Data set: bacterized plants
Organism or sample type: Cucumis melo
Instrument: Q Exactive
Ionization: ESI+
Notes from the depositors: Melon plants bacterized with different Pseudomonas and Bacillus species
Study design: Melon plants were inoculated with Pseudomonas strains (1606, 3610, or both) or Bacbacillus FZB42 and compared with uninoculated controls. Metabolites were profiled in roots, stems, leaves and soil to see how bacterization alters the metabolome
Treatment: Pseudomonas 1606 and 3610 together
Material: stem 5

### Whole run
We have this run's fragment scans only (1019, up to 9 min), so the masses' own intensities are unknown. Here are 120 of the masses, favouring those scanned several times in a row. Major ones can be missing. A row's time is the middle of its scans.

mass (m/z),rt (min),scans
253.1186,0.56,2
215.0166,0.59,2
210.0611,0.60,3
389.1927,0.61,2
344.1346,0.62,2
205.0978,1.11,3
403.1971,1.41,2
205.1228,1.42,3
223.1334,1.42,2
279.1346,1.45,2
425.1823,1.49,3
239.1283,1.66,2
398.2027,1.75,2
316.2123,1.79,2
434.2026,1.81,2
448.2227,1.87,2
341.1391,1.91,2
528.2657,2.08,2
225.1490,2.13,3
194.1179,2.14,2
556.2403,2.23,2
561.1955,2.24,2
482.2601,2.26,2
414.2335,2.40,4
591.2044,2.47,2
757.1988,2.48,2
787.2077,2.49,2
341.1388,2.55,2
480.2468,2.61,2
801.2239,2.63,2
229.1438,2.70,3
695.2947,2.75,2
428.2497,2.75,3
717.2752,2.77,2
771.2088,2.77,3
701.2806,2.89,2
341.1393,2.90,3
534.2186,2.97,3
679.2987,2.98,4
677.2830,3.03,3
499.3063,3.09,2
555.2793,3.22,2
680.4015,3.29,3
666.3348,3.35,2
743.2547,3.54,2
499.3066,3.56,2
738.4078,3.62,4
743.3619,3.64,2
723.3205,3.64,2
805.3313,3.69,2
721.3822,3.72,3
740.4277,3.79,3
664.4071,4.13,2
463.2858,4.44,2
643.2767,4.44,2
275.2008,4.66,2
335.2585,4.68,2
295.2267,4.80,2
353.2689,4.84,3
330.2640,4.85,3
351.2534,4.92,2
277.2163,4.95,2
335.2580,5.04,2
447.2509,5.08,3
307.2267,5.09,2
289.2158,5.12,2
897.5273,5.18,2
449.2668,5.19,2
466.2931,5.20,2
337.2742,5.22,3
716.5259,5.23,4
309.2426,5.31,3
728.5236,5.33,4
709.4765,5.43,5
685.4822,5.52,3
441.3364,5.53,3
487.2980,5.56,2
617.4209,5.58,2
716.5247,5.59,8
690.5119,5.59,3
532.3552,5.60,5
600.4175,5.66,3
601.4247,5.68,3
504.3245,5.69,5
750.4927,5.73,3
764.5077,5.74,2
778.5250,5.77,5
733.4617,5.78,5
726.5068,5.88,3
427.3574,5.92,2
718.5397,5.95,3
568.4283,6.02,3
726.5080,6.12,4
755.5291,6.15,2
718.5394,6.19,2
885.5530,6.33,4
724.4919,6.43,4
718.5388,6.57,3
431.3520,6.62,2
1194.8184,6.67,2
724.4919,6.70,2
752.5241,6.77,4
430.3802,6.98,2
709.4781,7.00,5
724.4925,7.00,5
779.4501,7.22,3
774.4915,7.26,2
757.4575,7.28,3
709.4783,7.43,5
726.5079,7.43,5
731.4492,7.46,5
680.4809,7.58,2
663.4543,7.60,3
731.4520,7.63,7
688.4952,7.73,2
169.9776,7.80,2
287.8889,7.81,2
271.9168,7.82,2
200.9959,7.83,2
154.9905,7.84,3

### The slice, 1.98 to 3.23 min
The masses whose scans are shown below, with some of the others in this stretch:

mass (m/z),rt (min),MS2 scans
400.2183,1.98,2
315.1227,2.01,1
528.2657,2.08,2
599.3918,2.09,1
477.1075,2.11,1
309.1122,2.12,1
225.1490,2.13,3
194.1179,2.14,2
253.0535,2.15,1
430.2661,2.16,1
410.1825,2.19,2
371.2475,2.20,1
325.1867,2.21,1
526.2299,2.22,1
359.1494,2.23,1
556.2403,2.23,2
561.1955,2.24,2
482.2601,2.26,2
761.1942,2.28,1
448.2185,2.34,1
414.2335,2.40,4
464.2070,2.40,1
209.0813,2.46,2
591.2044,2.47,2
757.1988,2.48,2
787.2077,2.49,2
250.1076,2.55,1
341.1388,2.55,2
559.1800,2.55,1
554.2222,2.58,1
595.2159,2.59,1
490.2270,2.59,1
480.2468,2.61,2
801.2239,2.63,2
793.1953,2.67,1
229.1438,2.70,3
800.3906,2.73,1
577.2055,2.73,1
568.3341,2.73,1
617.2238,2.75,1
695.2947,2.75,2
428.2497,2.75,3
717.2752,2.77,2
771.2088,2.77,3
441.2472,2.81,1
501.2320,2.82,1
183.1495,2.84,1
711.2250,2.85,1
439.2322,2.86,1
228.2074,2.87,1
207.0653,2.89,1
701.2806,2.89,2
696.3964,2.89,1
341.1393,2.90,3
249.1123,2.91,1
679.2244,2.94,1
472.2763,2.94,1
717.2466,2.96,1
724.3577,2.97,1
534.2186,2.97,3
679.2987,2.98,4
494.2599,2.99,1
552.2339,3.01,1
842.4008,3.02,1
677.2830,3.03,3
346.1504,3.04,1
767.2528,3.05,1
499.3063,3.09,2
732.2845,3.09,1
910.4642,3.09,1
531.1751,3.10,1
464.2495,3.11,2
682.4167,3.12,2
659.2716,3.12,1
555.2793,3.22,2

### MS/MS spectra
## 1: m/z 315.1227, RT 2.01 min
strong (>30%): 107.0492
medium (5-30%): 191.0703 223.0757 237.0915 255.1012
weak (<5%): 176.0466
Ion formula probably C18H19O5+. Confidence 0.68.
Assigned peaks:
  107.0492 C7H7O+
  191.0703 C11H11O3+ loss of C7H8O2
  223.0757 C15H11O2+ loss of C3H8O3
  237.0915 C16H13O2+ loss of C2H6O3
  255.1012 C16H15O3+ loss of C2H4O2

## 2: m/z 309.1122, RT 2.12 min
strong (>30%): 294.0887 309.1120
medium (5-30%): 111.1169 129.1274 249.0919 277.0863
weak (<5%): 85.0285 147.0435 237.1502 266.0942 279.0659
Ion formula probably C19H17O4+. Confidence 0.60.
Assigned peaks:
  85.0285 C4H5O2+
  249.0919 C17H13O2+ loss of C2H4O2
  277.0863 C18H13O3+ loss of CH4O
  279.0659 C17H11O4+ loss of C2H6
  294.0887 C18H14O4+•
  309.1120 C19H17O4+ (precursor)

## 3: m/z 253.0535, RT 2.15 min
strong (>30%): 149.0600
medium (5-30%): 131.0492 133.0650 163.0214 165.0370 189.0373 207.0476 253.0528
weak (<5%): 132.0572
Ion formula probably C12H13O4S+. Confidence 0.73.
Assigned peaks:
  131.0492 C9H7O+ loss of C3H6O3S
  133.0650 C9H9O+ loss of C3H4O3S
  149.0600 C9H9O2+ loss of C3H4O2S
  163.0214 C9H7OS+ loss of C3H6O3
  165.0370 C9H9OS+ loss of C3H4O3
  189.0373 C11H9OS+ loss of CH2O2 + H2O
  207.0476 C11H11O2S+ loss of CH2O2
  253.0528 C12H13O4S+ (precursor)

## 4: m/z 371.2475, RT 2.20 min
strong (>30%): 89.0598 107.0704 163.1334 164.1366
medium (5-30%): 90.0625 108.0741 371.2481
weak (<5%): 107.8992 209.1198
Small ions: 163.1334 C8H19O3+, 107.0704 C4H11O3+, 89.0598 C4H9O2+. Commonly read as 89.0598 (polyethylene glycol unit), though other structures fit.

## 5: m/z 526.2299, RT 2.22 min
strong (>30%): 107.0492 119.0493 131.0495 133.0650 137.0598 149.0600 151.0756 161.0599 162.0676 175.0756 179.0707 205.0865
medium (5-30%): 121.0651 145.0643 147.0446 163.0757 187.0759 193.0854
Ion C25H36NO11+, likely [M+NH4]+ of C25H32O11; structure open. Confidence 0.98.
Assigned peaks:
  107.0492 C7H7O+
  119.0493 C8H7O+
  121.0651 C8H9O+
  131.0495 C9H7O+
  133.0650 C9H9O+
  137.0598 C8H9O2+
  145.0643 C10H9O+
  147.0446 C9H7O2+
  149.0600 C9H9O2+
  151.0756 C9H11O2+
  161.0599 C10H9O2+
  162.0676 C10H10O2+•
  163.0757 C10H11O2+
  175.0756 C11H11O2+
  179.0707 C10H11O3+
  187.0759 C12H11O2+
  193.0854 C11H13O3+
  205.0865 C12H13O3+

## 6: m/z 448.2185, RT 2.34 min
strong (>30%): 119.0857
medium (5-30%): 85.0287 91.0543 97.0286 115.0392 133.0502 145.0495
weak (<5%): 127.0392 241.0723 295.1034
Ion C20H34NO10+, likely [M+NH4]+ of C20H30O10; structure open. Confidence 1.00. Class: Organooxygen compounds.
Assigned peaks:
  85.0287 C4H5O2+
  91.0543 C7H7+
  97.0286 C5H5O2+
  115.0392 C5H7O3+
  119.0857 C9H11+
  127.0392 C6H7O3+
  133.0502 C5H9O4+
  145.0495 C6H9O4+
  295.1034 C11H19O9+ loss of C9H15NO

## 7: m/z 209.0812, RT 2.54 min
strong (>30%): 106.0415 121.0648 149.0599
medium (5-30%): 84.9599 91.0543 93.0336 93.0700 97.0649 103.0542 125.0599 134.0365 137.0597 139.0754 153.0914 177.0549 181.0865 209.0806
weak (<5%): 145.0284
Composition C11H13O4+; not identified further. Confidence 1.00.
Assigned peaks:
  91.0543 C7H7+ loss of C4H6O4
  93.0336 C6H5O+ loss of C5H8O3
  93.0700 C7H9+ loss of C4H4O4
  97.0649 C6H9O+ loss of C5H4O3
  103.0542 C8H7+ loss of C3H6O4
  106.0415 C7H6O+•
  121.0648 C8H9O+ loss of C3H4O3
  125.0599 C7H9O2+ loss of C4H4O2
  137.0597 C8H9O2+ loss of C3H4O2
  139.0754 C8H11O2+ loss of C3H2O2
  145.0284 C9H5O2+
  149.0599 C9H9O2+ loss of C2H4O2
  153.0914 C9H13O2+ loss of C2O2
  177.0549 C10H9O3+ loss of CH4O
  181.0865 C10H13O3+ loss of CO
  209.0806 C11H13O4+ (precursor)

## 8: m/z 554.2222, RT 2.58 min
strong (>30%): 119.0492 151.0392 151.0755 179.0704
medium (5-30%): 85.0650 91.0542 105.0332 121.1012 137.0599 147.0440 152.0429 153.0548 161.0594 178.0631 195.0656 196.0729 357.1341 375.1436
Ion C26H36NO12+, likely [M+NH4]+ of C26H32O12; structure open. Confidence 0.98. Class: Organooxygen compounds.
Assigned peaks:
  85.0650 C5H9O+
  91.0542 C7H7+
  105.0332 C7H5O+
  119.0492 C8H7O+
  121.1012 C9H13+
  137.0599 C8H9O2+
  147.0440 C9H7O2+
  151.0392 C8H7O3+
  151.0755 C9H11O2+
  153.0548 C8H9O3+
  161.0594 C10H9O2+
  178.0631 C10H10O3+•
  179.0704 C10H11O3+
  195.0656 C10H11O4+
  357.1341 C20H21O6+ loss of C6H15NO6
  375.1436 C20H23O7+ loss of C6H13NO5

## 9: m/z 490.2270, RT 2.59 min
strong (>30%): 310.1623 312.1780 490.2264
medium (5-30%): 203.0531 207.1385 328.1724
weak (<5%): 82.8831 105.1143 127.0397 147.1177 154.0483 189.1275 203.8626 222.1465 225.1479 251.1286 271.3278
Ion C20H37NNaO11+, likely [M+Na]+ of C20H37NO11; structure open. Confidence 0.95. Class: Organooxygen compounds.
Assigned peaks:
  203.0531 C6H12NaO6+
  207.1385 C13H19O2+
  222.1465 C11H21NNaO2+
  310.1623 C14H25NNaO5+ loss of C6H12O6
  312.1780 C14H27NNaO5+ loss of C6H10O6
  328.1724 C14H27NNaO6+ loss of C6H10O5
  490.2264 C20H37NNaO11+ (precursor)

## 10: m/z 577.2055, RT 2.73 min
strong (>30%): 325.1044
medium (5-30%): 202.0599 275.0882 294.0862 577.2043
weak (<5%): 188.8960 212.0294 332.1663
Ion C30H34NaO10+, likely [M+Na]+ of C30H34O10; structure open. Confidence 0.95.
Ranked candidates for C30H34O10 [M+Na]+:
  COC1=CC2(C=CC1=O)C(CO)C(c1ccc(O)c(OC)c1)OC2C(CO)Oc1ccc(C=CCO)cc1OC: 12%
  something else: 88%
Assigned peaks:
  202.0599 C10H11NaO3+•
  275.0882 C13H16NaO5+
  294.0862 C16H15NaO4+•
  325.1044 C17H18NaO5+
  577.2043 C30H34NaO10+ (precursor)

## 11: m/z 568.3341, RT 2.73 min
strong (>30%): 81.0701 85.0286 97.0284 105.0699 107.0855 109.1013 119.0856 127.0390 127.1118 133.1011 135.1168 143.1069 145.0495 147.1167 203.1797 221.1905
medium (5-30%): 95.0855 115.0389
Ion C26H50NO12+, likely [M+NH4]+ of C26H46O12; structure open. Confidence 0.98.
Assigned peaks:
  81.0701 C6H9+
  85.0286 C4H5O2+
  95.0855 C7H11+
  97.0284 C5H5O2+
  105.0699 C8H9+
  107.0855 C8H11+
  109.1013 C8H13+
  115.0389 C5H7O3+
  119.0856 C9H11+
  127.0390 C6H7O3+
  127.1118 C8H15O+
  133.1011 C10H13+
  135.1168 C10H15+
  143.1069 C8H15O2+
  145.0495 C6H9O4+
  147.1167 C11H15+
  203.1797 C15H23+
  221.1905 C15H25O+

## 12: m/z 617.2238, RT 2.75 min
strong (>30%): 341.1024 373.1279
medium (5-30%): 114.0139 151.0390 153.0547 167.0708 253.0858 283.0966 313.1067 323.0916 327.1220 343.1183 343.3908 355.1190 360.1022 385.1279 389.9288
Ion formula probably C31H37O13+. Confidence 0.76.
Assigned peaks:
  151.0390 C8H7O3+
  153.0547 C8H9O3+
  167.0708 C9H11O3+
  253.0858 C16H13O3+
  283.0966 C17H15O4+
  313.1067 C18H17O5+
  323.0916 C19H15O5+
  327.1220 C19H19O5+
  341.1024 C19H17O6+
  343.1183 C19H19O6+
  355.1190 C20H19O6+
  373.1279 C20H21O7+
  385.1279 C21H21O7+

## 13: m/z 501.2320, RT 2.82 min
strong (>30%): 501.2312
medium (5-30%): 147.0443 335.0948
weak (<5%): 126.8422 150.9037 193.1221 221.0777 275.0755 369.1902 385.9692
Ion formula probably C22H38NaO11+. Confidence 0.53.
Assigned peaks:
  147.0443 C9H7O2+
  193.1221 C12H17O2+
  221.0777 C10H14NaO4+
  275.0755 C11H15O8+
  335.0948 C11H20NaO10+ loss of C11H18O
  501.2312 C22H38NaO11+ (precursor)

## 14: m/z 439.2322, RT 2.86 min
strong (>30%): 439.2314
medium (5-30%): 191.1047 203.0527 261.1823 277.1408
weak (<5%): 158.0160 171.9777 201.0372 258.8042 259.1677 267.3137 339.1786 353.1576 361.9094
Ion C21H36NaO8+, likely [M+Na]+ of C21H36O8; structure open. Confidence 0.96. Class: Prenol lipids.
Assigned peaks:
  191.1047 C10H16NaO2+
  201.0372 C6H10NaO6+
  203.0527 C6H12NaO6+
  259.1677 C15H24NaO2+ loss of C6H12O6
  261.1823 C15H26NaO2+ loss of C6H10O6
  277.1408 C14H22NaO4+ loss of C7H14O4
  339.1786 C16H28NaO6+ loss of C5H8O2
  353.1576 C16H26NaO7+ loss of C5H10O
  439.2314 C21H36NaO8+ (precursor)

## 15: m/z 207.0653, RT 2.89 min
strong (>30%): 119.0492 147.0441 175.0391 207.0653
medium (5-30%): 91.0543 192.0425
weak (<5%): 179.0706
Sinapic acid, C11H12O5, [M+H-H2O]+, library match (level 2). SMILES COc1cc(C=CC(=O)O)cc(OC)c1O. Belongs to Phenylpropanoids and polyketides > Cinnamic acids and derivatives.
Assigned peaks:
  91.0543 C7H7+ benzyl/tropylium
  119.0492 C8H7O+ loss of C3H4O3
  147.0441 C9H7O2+ coumaroyl acylium
  175.0391 C10H7O3+ loss of CH4O
  179.0706 C10H11O3+ loss of CO
  207.0653 C11H11O4+ (precursor)

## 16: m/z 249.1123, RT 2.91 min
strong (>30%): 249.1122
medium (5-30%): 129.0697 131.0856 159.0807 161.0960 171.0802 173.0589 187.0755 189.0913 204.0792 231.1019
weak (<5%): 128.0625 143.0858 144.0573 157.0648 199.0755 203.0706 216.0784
Level 3: related to the [M+H-H2O]+ ion of 1-[3-hydroxy-2-(2-hydroxypropan-2-yl)-2,3-dihydro-1-benzofuran-5-yl]ethanone, CC(=O)c1ccc2c(c1)C(O)C(C(C)(C)O)O2, with +CH2O (+30.0106 Da). That gives C14H17O4+. The link is tentative.
Assigned peaks:
  129.0697 C10H9+ loss of C4H8O4
  131.0856 C10H11+ loss of C4H6O4
  157.0648 C11H9O+ loss of C3H8O3
  159.0807 C11H11O+ loss of C3H6O3
  161.0960 C11H13O+ loss of C3H4O3
  171.0802 C12H11O+ loss of C2H6O3
  187.0755 C12H11O2+ loss of C2H6O2
  189.0913 C12H13O2+ loss of C2H4O2
  199.0755 C13H11O2+
  204.0792 C12H12O3+•
  231.1019 C14H15O3+ loss of H2O
  249.1122 C14H17O4+ (precursor)

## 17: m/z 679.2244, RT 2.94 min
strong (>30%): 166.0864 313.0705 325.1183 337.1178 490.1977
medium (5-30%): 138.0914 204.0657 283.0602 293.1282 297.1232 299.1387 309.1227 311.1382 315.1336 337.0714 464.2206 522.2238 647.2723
Composition C32H39O16+; not identified further. This scan alone may not settle the call. Some main peaks are unassigned, so the spectrum may be mixed.

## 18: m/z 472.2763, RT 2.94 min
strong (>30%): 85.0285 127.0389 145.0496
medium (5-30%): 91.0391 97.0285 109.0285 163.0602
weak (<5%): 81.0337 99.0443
Ion C20H42NO11+, likely [M+NH4]+ of C20H38O11; structure open. Confidence 0.99. Class: Fatty Acyls.
Ranked candidates for C20H38O11 [M+NH4]+:
  CCCCCCCCOC1OC(CO)C(OC2OC(CO)C(O)C(O)C2O)C(O)C1O: 18%
  something else: 82%
Assigned peaks:
  85.0285 C4H5O2+
  91.0391 C3H7O3+
  97.0285 C5H5O2+
  99.0443 C5H7O2+
  109.0285 C6H5O2+
  127.0389 C6H7O3+
  145.0496 C6H9O4+
  163.0602 C6H11O5+

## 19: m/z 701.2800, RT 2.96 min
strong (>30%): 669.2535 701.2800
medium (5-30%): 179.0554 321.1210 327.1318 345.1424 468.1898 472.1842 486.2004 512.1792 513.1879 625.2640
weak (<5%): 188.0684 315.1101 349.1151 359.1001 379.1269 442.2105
Ion C35H42N4NaO10+, likely [M+Na]+ of C35H42N4O10; structure open. Confidence 0.96. Class: Tetrapyrroles and derivatives.
Ranked candidates for C35H42N4O10 [M+Na]+:
  Hv-NCC-1, COC(=O)C1C(=O)c2c([nH]c(Cc3[nH]c(C=O)c(C)c3CCO)c2C)C1c1[nH]c(CC2NC(=O)C(C(O)CO)=C2C)c(C)c1CCC(=O)O: 40%
  something else: 60%
Assigned peaks:
  179.0554 C6H11O6+
  188.0684 C9H11NNaO2+
  472.1842 C25H27N3NaO5+
  512.1792 C27H27N3NaO6+ loss of C8H15NO4
  669.2535 C34H38N4NaO9+ loss of CH4O
  701.2800 C35H42N4NaO10+ (precursor)

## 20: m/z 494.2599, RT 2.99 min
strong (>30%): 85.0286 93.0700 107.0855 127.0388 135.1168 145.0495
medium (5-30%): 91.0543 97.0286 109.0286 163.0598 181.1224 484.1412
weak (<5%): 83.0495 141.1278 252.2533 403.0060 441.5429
Ion C22H40NO11+, likely [M+NH4]+ of C22H36O11; structure open. Confidence 0.99. Class: Prenol lipids.
Assigned peaks:
  83.0495 C5H7O+
  85.0286 C4H5O2+
  91.0543 C7H7+
  93.0700 C7H9+
  97.0286 C5H5O2+
  107.0855 C8H11+
  109.0286 C6H5O2+
  127.0388 C6H7O3+
  135.1168 C10H15+
  141.1278 C9H17O+
  145.0495 C6H9O4+
  163.0598 C6H11O5+
  181.1224 C11H17O2+

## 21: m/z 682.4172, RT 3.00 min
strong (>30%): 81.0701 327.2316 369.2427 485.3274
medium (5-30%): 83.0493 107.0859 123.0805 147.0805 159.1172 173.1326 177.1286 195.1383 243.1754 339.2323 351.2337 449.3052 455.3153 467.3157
Ion C36H60NO11+, likely [M+NH4]+ of C36H56O11; structure open. Confidence 0.99. Class: Steroids and steroid derivatives.
Assigned peaks:
  81.0701 C6H9+
  83.0493 C5H7O+
  107.0859 C8H11+
  123.0805 C8H11O+
  147.0805 C10H11O+
  159.1172 C12H15+
  173.1326 C13H17+
  195.1383 C12H19O2+
  243.1754 C17H23O+
  327.2316 C22H31O2+
  339.2323 C23H31O2+
  351.2337 C24H31O2+
  369.2427 C24H33O3+
  455.3153 C29H43O4+
  485.3274 C30H45O5+ loss of C6H15NO6

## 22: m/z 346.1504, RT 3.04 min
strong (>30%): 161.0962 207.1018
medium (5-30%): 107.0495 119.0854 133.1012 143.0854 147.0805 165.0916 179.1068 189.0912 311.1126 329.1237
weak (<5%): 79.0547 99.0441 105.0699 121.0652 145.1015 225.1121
Ion C15H24NO8+, likely [M+NH4]+ of C15H20O8; structure open. Confidence 0.95.
Assigned peaks:
  99.0441 C5H7O2+
  105.0699 C8H9+
  107.0495 C7H7O+
  119.0854 C9H11+
  133.1012 C10H13+
  143.0854 C11H11+
  145.1015 C11H13+
  147.0805 C10H11O+ loss of C5H13NO7
  161.0962 C11H13O+ loss of C4H11NO7
  165.0916 C10H13O2+ loss of C5H11NO6
  179.1068 C11H15O2+ loss of C4H9NO6
  189.0912 C12H13O2+
  207.1018 C12H15O3+ loss of C3H9NO5
  225.1121 C12H17O4+ loss of C3H7NO4
  311.1126 C15H19O7+ loss of H2O + NH3
  329.1237 C15H21O8+ loss of NH3

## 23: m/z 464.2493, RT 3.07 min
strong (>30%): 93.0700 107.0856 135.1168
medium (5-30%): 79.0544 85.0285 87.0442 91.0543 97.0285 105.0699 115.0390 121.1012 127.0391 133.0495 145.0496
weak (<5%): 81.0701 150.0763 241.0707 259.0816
Level 3: C21H34O10 | [M+NH4]+ | O(CC1OC(OCC2=CCC3CC2C3(C)C)C(O)C(O)C1O)C1OCC(O)(CO)C1O or isomer. Compound class: Lipids and lipid-like molecules / Prenol lipids.
Assigned peaks:
  79.0544 C6H7+
  85.0285 C4H5O2+
  87.0442 C4H7O2+
  91.0543 C7H7+
  93.0700 C7H9+
  97.0285 C5H5O2+
  105.0699 C8H9+
  107.0856 C8H11+
  115.0390 C5H7O3+
  127.0391 C6H7O3+
  133.0495 C5H9O4+
  135.1168 C10H15+
  145.0496 C6H9O4+
  150.0763 C5H12NO4+
  241.0707 C11H13O6+
  259.0816 C11H15O7+

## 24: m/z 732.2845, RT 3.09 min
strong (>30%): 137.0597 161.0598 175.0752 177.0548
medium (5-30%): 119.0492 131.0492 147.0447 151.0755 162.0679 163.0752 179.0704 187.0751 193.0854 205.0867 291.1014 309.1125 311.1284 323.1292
Ion formula probably C36H46NO15+. Confidence 0.71.
Assigned peaks:
  119.0492 C8H7O+
  131.0492 C9H7O+
  137.0597 C8H9O2+
  147.0447 C9H7O2+
  151.0755 C9H11O2+
  161.0598 C10H9O2+
  163.0752 C10H11O2+
  175.0752 C11H11O2+
  177.0548 C10H9O3+
  179.0704 C10H11O3+
  187.0751 C12H11O2+
  193.0854 C11H13O3+
  205.0867 C12H13O3+
  291.1014 C19H15O3+
  309.1125 C19H17O4+
  311.1284 C19H19O4+
  323.1292 C20H19O4+

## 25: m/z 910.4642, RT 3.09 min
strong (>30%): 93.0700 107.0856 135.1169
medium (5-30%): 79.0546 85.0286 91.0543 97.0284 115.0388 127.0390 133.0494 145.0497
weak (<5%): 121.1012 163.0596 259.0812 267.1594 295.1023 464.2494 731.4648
Comes out with scan 23, and together they fit one molecule, C21H34O10, as [M+NH4]+ there and [2M+NH4]+ here. [2M+NH4]+ of C21H34O10: CC1(C)C2CC=C(COC3OC(COC4OCC(O)(CO)C4O)C(O)C(O)C3O)C1C2, or an isomer much like it. Confidence 0.91. Class: Prenol lipids. This ion alone may not settle the call.
Assigned peaks:
  79.0546 C6H7+
  85.0286 C4H5O2+
  91.0543 C7H7+
  93.0700 C7H9+
  97.0284 C5H5O2+
  107.0856 C8H11+
  115.0388 C5H7O3+
  127.0390 C6H7O3+
  133.0494 C5H9O4+
  135.1169 C10H15+
  145.0497 C6H9O4+

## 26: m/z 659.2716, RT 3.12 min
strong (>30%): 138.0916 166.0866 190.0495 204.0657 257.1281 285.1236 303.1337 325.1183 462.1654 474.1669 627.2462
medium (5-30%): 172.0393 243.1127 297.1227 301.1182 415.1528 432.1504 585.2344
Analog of Ep-PxB-6 (C=CC1=C(C)C(=Cc2[nH]c(C3c4[nH]c(Cc5[nH]c(C=O)c(C)c5CCO)c(C)c4C(=O)C3C(=O)OC)c(CCC(=O)O)c2C)NC1=O); mass difference +15.9949, +O. Ion C35H39N4O9+, neutral C35H38N4O9. The scaffold is a hypothesis.
Assigned peaks:
  138.0916 C8H12NO+
  166.0866 C9H12NO2+
  172.0393 C10H6NO2+
  190.0495 C10H8NO3+
  204.0657 C11H10NO3+
  243.1127 C14H15N2O2+
  285.1236 C16H17N2O3+
  297.1227 C17H17N2O3+
  301.1182 C16H17N2O4+
  303.1337 C16H19N2O4+
  325.1183 C18H17N2O4+
  432.1504 C33H20O+•
  462.1654 C25H24N3O6+ loss of C10H15NO3
  474.1669 C26H24N3O6+ loss of C9H15NO3
  585.2344 C32H33N4O7+ loss of C3H6O2
  627.2462 C34H35N4O8+ loss of CH4O

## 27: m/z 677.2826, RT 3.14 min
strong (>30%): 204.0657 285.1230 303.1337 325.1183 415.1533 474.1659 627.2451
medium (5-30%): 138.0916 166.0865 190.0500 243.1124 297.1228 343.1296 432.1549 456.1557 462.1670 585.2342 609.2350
Ion C35H41N4O10+, likely [M+H]+ of C35H40N4O10; structure open. Confidence 0.99. Class: Tetrapyrroles and derivatives.
Assigned peaks:
  138.0916 C8H12NO+
  166.0865 C9H12NO2+
  190.0500 C10H8NO3+
  204.0657 C11H10NO3+
  243.1124 C14H15N2O2+
  285.1230 C16H17N2O3+
  297.1228 C17H17N2O3+
  303.1337 C16H19N2O4+
  325.1183 C18H17N2O4+
  343.1296 C18H19N2O5+
  415.1533 C26H23O5+
  432.1549 C24H22N3O5+
  456.1557 C26H22N3O5+
  462.1670 C25H24N3O6+
  474.1659 C26H24N3O6+
  585.2342 C32H33N4O7+ loss of C3H8O3
  609.2350 C34H33N4O7+
  627.2451 C34H35N4O8+

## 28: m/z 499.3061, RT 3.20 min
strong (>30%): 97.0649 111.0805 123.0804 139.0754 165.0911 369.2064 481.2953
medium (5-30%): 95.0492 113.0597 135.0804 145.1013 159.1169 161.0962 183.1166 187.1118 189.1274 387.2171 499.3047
Composition C30H43O6+; not identified further. Confidence 1.00. Class: Steroids and steroid derivatives.
Assigned peaks:
  95.0492 C6H7O+
  97.0649 C6H9O+
  111.0805 C7H11O+
  113.0597 C6H9O2+
  123.0804 C8H11O+
  135.0804 C9H11O+
  139.0754 C8H11O2+
  145.1013 C11H13+
  159.1169 C12H15+
  161.0962 C11H13O+
  165.0911 C10H13O2+
  183.1166 C14H15+
  187.1118 C13H15O+
  189.1274 C13H17O+
  369.2064 C23H29O4+ loss of C7H14O2
  387.2171 C23H31O5+ loss of C7H12O
  481.2953 C30H41O5+ loss of H2O
  499.3047 C30H43O6+ (precursor)

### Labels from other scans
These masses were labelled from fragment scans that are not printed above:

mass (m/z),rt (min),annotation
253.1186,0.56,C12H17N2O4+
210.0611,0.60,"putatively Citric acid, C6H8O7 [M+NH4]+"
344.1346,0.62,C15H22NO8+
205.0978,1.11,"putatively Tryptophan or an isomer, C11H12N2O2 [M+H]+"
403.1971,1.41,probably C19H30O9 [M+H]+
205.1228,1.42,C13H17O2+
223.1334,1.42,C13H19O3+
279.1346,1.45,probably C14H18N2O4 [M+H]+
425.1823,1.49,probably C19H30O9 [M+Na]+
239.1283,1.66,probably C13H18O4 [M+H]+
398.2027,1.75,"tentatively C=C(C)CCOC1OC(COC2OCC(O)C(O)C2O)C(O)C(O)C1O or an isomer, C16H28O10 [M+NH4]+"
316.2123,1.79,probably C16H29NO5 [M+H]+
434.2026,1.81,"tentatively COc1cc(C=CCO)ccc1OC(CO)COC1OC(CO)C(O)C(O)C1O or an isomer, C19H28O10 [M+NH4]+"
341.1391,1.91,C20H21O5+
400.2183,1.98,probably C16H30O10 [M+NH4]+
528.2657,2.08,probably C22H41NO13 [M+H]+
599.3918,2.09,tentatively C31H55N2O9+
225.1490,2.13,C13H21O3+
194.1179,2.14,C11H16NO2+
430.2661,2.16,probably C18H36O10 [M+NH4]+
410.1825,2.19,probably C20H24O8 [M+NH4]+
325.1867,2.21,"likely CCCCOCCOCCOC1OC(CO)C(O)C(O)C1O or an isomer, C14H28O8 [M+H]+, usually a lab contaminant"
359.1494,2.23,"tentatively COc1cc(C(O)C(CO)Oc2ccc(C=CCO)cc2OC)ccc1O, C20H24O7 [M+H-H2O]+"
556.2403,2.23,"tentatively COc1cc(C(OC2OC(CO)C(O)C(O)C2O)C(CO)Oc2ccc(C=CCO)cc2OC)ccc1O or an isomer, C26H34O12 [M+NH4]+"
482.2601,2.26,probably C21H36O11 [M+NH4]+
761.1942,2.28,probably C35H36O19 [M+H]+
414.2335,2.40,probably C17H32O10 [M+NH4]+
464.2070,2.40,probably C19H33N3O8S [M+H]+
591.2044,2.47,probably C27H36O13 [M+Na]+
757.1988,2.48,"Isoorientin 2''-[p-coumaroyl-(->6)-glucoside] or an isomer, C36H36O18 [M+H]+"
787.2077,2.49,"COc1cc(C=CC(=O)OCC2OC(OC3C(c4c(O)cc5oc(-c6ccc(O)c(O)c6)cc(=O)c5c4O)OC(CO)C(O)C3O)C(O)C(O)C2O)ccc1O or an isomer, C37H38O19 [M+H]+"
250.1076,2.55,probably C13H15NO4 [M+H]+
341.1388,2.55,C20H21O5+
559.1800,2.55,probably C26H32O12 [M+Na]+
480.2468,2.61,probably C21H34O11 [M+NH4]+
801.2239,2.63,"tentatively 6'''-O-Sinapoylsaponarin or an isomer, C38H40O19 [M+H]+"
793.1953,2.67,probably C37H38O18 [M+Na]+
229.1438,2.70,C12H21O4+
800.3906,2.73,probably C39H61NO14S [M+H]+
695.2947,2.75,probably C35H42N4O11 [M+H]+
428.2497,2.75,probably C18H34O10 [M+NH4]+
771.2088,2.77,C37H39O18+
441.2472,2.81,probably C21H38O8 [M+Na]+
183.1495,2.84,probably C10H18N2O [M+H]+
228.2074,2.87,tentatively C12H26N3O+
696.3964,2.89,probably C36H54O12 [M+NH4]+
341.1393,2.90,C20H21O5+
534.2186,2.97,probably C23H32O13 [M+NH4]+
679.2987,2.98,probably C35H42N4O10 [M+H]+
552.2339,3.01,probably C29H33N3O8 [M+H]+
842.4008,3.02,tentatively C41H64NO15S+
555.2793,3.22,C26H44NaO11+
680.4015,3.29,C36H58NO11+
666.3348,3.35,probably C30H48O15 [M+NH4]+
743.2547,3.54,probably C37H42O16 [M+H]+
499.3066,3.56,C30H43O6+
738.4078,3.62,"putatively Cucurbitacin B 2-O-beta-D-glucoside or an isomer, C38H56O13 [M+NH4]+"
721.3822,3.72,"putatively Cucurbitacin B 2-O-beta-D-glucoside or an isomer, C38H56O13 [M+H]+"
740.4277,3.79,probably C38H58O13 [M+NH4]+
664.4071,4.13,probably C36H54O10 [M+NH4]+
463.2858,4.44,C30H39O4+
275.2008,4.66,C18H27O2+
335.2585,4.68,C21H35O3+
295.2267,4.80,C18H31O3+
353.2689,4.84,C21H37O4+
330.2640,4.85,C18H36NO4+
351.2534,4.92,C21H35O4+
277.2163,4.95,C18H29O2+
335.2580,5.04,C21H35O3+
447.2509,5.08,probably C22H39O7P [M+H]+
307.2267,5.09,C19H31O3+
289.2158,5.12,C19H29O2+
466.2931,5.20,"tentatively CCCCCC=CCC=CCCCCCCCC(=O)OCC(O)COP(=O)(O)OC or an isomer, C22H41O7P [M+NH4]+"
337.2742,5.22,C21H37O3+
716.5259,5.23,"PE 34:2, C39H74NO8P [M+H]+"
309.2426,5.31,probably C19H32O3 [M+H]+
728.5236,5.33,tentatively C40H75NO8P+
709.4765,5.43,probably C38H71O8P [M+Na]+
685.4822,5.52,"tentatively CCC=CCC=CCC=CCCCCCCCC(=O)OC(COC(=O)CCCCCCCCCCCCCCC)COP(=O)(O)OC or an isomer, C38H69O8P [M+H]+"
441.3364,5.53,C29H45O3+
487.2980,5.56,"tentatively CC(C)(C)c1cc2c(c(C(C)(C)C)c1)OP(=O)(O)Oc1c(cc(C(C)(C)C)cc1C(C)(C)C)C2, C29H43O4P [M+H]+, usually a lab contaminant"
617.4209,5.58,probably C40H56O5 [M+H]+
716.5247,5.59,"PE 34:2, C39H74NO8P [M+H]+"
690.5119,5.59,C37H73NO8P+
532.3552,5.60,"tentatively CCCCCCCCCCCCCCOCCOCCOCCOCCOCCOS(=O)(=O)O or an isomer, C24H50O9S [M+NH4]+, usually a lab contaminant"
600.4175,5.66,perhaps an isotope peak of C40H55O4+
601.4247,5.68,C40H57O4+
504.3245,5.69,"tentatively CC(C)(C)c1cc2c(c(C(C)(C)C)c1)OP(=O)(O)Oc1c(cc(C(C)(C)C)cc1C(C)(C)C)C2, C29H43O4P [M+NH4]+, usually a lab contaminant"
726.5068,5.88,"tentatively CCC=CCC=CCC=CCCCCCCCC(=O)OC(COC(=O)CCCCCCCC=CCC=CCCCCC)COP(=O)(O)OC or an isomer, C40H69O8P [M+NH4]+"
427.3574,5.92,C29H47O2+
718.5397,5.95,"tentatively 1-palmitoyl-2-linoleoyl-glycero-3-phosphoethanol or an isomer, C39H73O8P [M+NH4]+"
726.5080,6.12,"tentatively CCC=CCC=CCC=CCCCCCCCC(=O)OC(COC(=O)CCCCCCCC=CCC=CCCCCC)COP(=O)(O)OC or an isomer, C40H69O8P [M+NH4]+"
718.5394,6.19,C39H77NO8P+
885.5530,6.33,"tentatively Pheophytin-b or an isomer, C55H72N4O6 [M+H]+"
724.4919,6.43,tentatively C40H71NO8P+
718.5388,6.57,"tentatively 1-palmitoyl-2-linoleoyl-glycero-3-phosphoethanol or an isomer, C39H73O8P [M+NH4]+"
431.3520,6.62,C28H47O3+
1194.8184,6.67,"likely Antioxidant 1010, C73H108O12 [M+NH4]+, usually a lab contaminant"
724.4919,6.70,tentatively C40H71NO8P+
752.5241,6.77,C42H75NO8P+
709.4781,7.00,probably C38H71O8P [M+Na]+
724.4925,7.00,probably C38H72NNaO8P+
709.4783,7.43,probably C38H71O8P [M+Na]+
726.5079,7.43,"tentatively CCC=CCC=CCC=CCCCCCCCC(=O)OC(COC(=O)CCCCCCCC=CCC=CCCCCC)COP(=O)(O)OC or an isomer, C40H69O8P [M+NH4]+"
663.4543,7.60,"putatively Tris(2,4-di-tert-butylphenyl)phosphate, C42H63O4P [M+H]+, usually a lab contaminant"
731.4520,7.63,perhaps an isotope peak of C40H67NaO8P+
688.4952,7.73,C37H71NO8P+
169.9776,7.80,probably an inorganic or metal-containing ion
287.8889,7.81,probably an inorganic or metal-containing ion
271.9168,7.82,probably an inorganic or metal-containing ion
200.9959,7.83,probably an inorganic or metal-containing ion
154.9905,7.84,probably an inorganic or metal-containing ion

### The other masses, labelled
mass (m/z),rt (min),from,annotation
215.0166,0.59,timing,probably [M+Na]+ of the molecule that gives 210.0611 (putatively Citric acid)
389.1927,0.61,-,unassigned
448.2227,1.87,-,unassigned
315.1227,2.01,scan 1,tentatively C18H19O5+
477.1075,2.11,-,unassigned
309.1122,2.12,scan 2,tentatively C19H17O4+
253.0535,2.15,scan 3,tentatively C12H13O4S+
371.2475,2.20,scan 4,unassigned
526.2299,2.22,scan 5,probably C25H32O11 [M+NH4]+
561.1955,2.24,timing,probably [M+Na]+ of the molecule that gives 556.2403 (C26H34O12)
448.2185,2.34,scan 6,probably C20H30O10 [M+NH4]+
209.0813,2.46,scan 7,C11H13O4+
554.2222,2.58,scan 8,probably C26H32O12 [M+NH4]+
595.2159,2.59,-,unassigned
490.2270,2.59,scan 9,probably C20H37NO11 [M+Na]+
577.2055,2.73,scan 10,probably C30H34O10 [M+Na]+
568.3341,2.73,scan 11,probably C26H46O12 [M+NH4]+
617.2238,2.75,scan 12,tentatively C31H37O13+
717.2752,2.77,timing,probably [M+Na]+ of the molecule that gives 695.2947 (C35H42N4O11)
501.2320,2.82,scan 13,tentatively C22H38NaO11+
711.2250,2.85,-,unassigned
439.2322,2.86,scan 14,probably C21H36O8 [M+Na]+
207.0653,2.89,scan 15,"putatively Sinapic acid, C11H12O5 [M+H-H2O]+"
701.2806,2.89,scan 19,probably C35H42N4O10 [M+Na]+
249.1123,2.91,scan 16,C14H17O4+
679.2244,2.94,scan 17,probably C32H39O16+ (the spectrum may be mixed)
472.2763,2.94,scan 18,probably C20H38O11 [M+NH4]+
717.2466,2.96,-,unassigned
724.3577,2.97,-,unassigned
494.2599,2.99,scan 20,probably C22H36O11 [M+NH4]+
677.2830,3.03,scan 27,probably C35H40N4O10 [M+H]+
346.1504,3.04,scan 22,probably C15H20O8 [M+NH4]+
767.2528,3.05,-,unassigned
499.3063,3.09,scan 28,C30H43O6+
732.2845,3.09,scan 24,tentatively C36H46NO15+
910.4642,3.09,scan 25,"likely CC1(C)C2CC=C(COC3OC(COC4OCC(O)(CO)C4O)C(O)C(O)C3O)C1C2 or an isomer, C21H34O10 [2M+NH4]+"
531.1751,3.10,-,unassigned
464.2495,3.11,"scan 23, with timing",probably [M+NH4]+ of the molecule that gives 910.4642 (C21H34O10)
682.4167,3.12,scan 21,probably C36H56O11 [M+NH4]+
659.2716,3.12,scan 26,C35H39N4O9+
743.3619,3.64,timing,probably [M+Na]+ of the molecule that gives 721.3822 (putatively Cucurbitacin B 2-O-beta-D-glucoside or an isomer)
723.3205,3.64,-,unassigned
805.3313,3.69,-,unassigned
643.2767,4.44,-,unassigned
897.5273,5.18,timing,probably [2M+H]+ of the molecule that gives 466.2931 (tentatively CCCCCC=CCC=CCCCCCCCC(=O)OCC(O)COP(=O)(O)OC or an isomer)
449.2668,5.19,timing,probably [M+H]+ of the molecule that gives 466.2931 (tentatively CCCCCC=CCC=CCCCCCCCC(=O)OCC(O)COP(=O)(O)OC or an isomer)
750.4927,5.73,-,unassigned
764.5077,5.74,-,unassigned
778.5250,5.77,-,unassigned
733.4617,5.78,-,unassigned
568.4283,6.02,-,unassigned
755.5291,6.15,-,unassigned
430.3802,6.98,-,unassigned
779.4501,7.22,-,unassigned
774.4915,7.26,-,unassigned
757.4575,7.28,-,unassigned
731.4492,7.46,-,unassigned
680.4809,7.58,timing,"probably [M+NH4]+ of the molecule that gives 663.4543 (putatively Tris(2,4-di-tert-butylphenyl)phosphate), usually a lab contaminant"

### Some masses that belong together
- At 0.60 min, 2 masses probably come from one molecule, putatively Citric acid (C6H8O7): 210.0611 [M+NH4]+ and 215.0166 [M+Na]+.
- At 2.23 min, 2 masses probably come from one molecule, tentatively COc1cc(C(OC2OC(CO)C(O)C(O)C2O)C(CO)Oc2ccc(C=CCO)cc2OC)ccc1O or an isomer (C26H34O12): 556.2403 [M+NH4]+ and 561.1955 [M+Na]+.
- At 2.75 min, 2 masses probably come from one molecule, C35H42N4O11: 695.2947 [M+H]+ and 717.2752 [M+Na]+.
- At 3.09 min, 2 masses probably come from one molecule, likely CC1(C)C2CC=C(COC3OC(COC4OCC(O)(CO)C4O)C(O)C(O)C3O)C1C2 or an isomer (C21H34O10): 910.4642 [2M+NH4]+ and 464.2495 [M+NH4]+.
- At 3.72 min, 2 masses probably come from one molecule, putatively Cucurbitacin B 2-O-beta-D-glucoside or an isomer (C38H56O13): 721.3822 [M+H]+ and 743.3619 [M+Na]+.
- At 5.20 min, 3 masses probably come from one molecule, tentatively CCCCCC=CCC=CCCCCCCCC(=O)OCC(O)COP(=O)(O)OC or an isomer (C22H41O7P): 466.2931 [M+NH4]+, 449.2668 [M+H]+ and 897.5273 [2M+H]+.
- At 7.60 min, 2 masses probably come from one molecule, putatively Tris(2,4-di-tert-butylphenyl)phosphate (C42H63O4P), usually a lab contaminant: 663.4543 [M+H]+ and 680.4809 [M+NH4]+.